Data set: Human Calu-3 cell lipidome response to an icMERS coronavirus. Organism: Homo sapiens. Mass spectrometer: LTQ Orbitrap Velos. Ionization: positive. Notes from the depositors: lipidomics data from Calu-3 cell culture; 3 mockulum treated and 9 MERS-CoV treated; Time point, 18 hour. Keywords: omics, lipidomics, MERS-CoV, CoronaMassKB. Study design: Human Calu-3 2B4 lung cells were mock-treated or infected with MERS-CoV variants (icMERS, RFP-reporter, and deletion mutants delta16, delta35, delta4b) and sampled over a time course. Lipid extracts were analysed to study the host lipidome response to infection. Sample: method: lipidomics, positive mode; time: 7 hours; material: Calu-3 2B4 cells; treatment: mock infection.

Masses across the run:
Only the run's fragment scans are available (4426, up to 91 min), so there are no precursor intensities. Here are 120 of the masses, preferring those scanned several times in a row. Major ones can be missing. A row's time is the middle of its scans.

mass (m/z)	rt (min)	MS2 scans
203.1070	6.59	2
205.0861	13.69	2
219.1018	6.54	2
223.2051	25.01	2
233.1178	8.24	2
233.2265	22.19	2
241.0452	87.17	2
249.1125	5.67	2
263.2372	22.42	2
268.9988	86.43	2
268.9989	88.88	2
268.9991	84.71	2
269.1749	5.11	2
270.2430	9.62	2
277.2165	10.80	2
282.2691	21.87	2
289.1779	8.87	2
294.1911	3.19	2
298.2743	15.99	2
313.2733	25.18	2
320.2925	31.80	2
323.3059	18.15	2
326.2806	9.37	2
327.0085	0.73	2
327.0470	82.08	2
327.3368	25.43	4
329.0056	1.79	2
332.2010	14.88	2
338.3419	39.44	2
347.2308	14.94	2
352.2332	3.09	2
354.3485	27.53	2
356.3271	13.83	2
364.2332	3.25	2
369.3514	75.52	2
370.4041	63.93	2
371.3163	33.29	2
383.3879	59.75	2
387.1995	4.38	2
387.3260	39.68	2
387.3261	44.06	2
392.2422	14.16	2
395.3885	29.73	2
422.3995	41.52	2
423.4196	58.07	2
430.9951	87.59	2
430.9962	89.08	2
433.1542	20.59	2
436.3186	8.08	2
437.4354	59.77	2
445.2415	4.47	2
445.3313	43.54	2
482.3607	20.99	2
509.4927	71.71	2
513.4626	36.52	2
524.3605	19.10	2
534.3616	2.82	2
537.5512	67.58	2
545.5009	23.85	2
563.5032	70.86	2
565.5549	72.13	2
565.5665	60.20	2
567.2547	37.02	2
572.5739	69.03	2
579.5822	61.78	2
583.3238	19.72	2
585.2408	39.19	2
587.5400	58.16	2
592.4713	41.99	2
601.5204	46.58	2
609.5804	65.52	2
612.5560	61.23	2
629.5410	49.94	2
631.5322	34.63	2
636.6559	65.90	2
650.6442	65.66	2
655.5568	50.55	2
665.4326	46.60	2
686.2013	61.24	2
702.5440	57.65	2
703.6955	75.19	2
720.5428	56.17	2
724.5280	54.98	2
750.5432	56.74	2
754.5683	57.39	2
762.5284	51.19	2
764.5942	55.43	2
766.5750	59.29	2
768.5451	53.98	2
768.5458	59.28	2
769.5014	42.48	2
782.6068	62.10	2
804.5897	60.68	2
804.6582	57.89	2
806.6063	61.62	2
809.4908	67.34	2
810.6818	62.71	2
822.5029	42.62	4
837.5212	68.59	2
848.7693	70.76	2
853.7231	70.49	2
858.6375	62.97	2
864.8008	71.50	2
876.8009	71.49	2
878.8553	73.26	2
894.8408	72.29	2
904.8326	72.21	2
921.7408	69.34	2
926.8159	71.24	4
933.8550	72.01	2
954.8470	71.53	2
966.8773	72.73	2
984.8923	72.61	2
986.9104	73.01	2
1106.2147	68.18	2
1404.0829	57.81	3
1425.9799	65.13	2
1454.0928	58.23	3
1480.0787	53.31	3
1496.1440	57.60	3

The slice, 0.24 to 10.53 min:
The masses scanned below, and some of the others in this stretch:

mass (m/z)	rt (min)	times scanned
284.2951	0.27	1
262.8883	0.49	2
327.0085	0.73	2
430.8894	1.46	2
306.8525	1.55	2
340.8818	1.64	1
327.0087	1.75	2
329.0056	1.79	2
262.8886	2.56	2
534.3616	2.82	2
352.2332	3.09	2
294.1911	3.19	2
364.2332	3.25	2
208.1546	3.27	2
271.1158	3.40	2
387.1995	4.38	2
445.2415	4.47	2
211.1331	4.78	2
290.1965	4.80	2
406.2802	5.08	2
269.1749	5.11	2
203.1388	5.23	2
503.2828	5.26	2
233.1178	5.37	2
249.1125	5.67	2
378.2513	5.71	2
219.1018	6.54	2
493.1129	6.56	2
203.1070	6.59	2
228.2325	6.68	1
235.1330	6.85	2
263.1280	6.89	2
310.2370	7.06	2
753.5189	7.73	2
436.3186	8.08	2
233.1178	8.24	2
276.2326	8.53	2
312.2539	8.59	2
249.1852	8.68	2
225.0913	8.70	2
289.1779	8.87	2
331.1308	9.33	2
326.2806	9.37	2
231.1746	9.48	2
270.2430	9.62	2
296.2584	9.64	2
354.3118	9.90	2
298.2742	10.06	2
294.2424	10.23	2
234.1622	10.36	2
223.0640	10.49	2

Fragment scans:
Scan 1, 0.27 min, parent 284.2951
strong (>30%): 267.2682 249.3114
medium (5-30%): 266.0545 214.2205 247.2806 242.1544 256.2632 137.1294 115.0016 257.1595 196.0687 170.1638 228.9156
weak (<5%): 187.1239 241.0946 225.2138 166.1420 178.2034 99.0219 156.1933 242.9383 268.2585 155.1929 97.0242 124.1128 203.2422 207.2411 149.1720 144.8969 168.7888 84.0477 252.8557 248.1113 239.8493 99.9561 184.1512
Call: Ion formula C18H38NO+; adduct and structure open.
Peak formulas, by exact mass:
256.2632 = C16H34NO+ (loss of C2H4)
267.2682 = C18H35O+ (loss of NH3)

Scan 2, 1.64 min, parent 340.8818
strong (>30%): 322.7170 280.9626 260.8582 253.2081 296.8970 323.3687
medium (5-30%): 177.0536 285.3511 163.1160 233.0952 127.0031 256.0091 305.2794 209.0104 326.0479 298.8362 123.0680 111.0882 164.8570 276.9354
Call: Neutral losses: C3H6 to 298.8362. Fragments with one fitting formula: 127.0031 C5H3O4+.

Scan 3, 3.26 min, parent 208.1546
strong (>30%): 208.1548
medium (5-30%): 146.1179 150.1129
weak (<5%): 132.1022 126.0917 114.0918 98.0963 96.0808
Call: Ion formula C9H22NO4+; adduct and structure open.
Peak formulas, by exact mass:
96.0808 = C6H10N+
98.0963 = C6H12N+
114.0918 = C6H12NO+
126.0917 = C7H12NO+
132.1022 = C6H14NO2+ (loss of C3H8O2)
146.1179 = C7H16NO2+ (loss of C2H6O2)
150.1129 = C6H16NO3+ (loss of C3H6O)
208.1548 = C9H22NO4+ precursor

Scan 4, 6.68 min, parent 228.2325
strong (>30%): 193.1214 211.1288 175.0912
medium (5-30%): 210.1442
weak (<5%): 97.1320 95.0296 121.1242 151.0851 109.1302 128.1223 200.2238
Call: Tentative composition C14H30NO+. This scan alone may not settle the call. Some main peaks are unassigned, so the spectrum may be mixed.

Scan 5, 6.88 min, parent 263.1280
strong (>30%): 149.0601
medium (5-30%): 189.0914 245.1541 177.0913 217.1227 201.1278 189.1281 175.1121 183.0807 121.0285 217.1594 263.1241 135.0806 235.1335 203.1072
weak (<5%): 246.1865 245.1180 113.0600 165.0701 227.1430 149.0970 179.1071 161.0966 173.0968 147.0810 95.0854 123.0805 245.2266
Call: Ion formula C15H19O4+; adduct and structure open.
Peak formulas, by exact mass:
113.0600 = C6H9O2+
121.0285 = C7H5O2+
135.0806 = C9H11O+
149.0601 = C9H9O2+
165.0701 = C13H9+
175.1121 = C12H15O+ (loss of C3H4O3)
177.0913 = C11H13O2+ (loss of C4H6O2)
183.0807 = C13H11O+
189.0914 = C12H13O2+ (loss of C3H6O2)
189.1281 = C13H17O+ (loss of C2H2O3)
201.1278 = C14H17O+ (loss of CH2O3)
203.1072 = C13H15O2+ (loss of C2H4O2)
217.1227 = C14H17O2+ (loss of CH2O2)
235.1335 = C14H19O3+ (loss of CO)
245.1180 = C15H17O3+ (loss of H2O)

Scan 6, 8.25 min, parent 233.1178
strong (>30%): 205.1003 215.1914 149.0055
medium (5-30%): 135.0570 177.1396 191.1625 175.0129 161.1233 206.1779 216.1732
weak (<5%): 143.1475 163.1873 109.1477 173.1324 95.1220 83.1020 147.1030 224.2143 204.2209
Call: Ion formula C14H17O3+; adduct and structure open. This scan alone may not settle the call. Some main peaks are unassigned, so the spectrum may be mixed.

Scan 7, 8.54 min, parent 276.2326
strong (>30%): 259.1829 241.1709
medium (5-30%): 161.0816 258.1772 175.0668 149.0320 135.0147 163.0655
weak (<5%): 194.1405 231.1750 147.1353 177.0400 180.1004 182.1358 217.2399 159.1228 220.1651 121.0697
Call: Ion formula C18H30NO+; adduct and structure open. This scan alone may not settle the call. Some main peaks are unassigned, so the spectrum may be mixed.

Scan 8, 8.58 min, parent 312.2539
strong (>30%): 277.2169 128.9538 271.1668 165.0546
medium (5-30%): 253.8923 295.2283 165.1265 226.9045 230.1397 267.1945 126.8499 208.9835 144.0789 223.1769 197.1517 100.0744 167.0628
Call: Ion C18H34NO3+, likely [M+NH4]+ of C18H30O3; structure open.

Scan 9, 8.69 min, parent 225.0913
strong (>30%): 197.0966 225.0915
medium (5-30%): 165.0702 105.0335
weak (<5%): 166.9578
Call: Tentatively methyl 2-hydroxy-2,2-diphenylacetate, COC(=O)C(O)(c1ccccc1)c1ccccc1 (C15H14O3, [M+H-H2O]+).
Ranked candidates for C15H14O3 [M+H-H2O]+:
methyl 2-hydroxy-2,2-diphenylacetate, COC(=O)C(O)(c1ccccc1)c1ccccc1, p=0.69
other, p=0.31
Peak formulas, by exact mass:
105.0335 = C7H5O+
165.0702 = C13H9+ (loss of C2H4O2)
197.0966 = C14H13O+ (loss of CO)
225.0915 = C15H13O2+ precursor

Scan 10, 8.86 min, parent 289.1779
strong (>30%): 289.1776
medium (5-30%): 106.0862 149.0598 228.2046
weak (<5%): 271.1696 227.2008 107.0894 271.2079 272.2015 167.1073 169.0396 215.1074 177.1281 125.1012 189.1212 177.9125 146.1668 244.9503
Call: Fragments with one fitting formula: 167.1073 C10H15O2+.

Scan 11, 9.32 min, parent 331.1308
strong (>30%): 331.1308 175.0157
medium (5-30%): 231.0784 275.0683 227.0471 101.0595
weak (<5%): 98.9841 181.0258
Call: Tentative composition C15H24O6P+.
Ranked candidates for C15H23O6P [M+H]+:
CCCCOP(=O)(OCC1(CO)COC1)Oc1ccccc1 (in silico), p=0.15
other, p=0.85
Peak formulas, by exact mass:
98.9841 = H4O4P+
101.0595 = C5H9O2+
175.0157 = C6H8O4P+
227.0471 = C10H12O4P+
231.0784 = C10H16O4P+
275.0683 = C11H16O6P+ (loss of C4H8)
331.1308 = C15H24O6P+ precursor

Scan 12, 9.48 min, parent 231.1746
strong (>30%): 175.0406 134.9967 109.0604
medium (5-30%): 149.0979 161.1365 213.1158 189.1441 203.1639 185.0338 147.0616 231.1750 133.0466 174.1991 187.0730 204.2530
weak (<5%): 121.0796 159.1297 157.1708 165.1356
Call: Ion formula C16H23O+; adduct and structure open. This scan alone may not settle the call. Some main peaks are unassigned, so the spectrum may be mixed.

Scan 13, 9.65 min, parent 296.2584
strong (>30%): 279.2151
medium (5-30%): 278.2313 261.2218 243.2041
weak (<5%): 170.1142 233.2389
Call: Ion formula C18H34NO2+; adduct and structure open. This scan alone may not settle the call. Some main peaks are unassigned, so the spectrum may be mixed.

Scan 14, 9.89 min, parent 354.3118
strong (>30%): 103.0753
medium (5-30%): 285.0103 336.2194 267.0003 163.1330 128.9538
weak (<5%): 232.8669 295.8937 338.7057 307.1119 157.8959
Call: Reads as siloxane background ion. This scan alone may not settle the call.

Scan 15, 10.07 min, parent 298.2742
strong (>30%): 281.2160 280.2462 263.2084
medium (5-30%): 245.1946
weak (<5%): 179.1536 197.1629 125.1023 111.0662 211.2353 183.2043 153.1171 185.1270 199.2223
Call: Tentative composition C18H36NO2+. This scan alone may not settle the call. Some main peaks are unassigned, so the spectrum may be mixed.

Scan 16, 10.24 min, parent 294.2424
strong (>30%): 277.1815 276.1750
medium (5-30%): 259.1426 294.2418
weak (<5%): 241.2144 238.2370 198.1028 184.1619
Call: Ion formula C18H32NO2+; adduct and structure open. This scan alone may not settle the call. Some main peaks are unassigned, so the spectrum may be mixed.

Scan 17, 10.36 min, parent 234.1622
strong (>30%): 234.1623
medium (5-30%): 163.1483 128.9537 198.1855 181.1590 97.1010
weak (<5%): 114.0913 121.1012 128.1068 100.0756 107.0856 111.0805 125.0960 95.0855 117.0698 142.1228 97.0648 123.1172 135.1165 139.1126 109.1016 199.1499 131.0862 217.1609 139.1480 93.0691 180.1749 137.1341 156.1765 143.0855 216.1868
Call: Tentative composition C12H25ClNO+. This scan alone may not settle the call.

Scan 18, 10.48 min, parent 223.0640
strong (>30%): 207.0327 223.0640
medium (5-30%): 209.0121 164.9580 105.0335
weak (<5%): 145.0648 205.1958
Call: Reads as siloxane background ion.

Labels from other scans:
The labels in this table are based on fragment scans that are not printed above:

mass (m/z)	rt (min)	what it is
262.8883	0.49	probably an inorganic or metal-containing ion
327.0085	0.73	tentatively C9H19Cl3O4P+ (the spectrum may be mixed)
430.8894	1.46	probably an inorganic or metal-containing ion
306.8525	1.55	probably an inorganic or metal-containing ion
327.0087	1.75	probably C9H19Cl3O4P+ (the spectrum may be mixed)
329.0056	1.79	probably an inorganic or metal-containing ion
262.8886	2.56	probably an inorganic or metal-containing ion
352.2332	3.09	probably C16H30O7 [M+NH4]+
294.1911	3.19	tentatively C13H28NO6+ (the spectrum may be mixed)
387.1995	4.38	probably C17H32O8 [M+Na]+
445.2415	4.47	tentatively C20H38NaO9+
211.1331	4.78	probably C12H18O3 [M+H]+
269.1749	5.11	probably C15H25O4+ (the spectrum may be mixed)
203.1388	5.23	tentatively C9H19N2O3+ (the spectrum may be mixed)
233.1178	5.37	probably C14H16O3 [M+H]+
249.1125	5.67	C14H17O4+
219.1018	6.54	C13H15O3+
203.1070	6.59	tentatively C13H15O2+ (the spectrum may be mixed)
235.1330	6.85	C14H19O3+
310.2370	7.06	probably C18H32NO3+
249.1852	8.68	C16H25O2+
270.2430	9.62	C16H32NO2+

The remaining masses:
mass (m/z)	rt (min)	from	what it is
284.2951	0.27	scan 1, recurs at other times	C18H38NO+ (perhaps background, or a peak's tail)
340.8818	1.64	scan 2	unknown
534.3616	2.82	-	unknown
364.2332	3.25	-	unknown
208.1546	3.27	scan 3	C9H22NO4+
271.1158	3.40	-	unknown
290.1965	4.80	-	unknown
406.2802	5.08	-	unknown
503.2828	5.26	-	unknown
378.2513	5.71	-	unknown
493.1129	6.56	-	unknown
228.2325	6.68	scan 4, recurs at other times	tentatively C14H30NO+ (the spectrum may be mixed) (perhaps background, or a peak's tail)
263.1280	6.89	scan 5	C15H19O4+
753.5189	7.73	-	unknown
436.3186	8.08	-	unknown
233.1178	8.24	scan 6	probably C14H17O3+ (the spectrum may be mixed)
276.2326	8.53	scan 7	probably C18H30NO+ (the spectrum may be mixed)
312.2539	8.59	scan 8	probably C18H30O3 [M+NH4]+
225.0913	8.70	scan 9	tentatively methyl 2-hydroxy-2,2-diphenylacetate, C15H14O3 [M+H-H2O]+
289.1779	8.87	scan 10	unknown
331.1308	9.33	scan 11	tentatively C15H24O6P+
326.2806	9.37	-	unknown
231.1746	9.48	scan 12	probably C16H23O+ (the spectrum may be mixed)
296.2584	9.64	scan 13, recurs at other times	probably C18H34NO2+ (the spectrum may be mixed) (perhaps background, or a peak's tail)
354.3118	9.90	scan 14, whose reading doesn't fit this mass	unknown
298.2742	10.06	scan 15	tentatively C18H36NO2+ (the spectrum may be mixed)
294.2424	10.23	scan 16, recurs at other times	probably C18H32NO2+ (the spectrum may be mixed) (perhaps background, or a peak's tail)
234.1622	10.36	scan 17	tentatively C12H25ClNO+
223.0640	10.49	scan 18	probably a siloxane background ion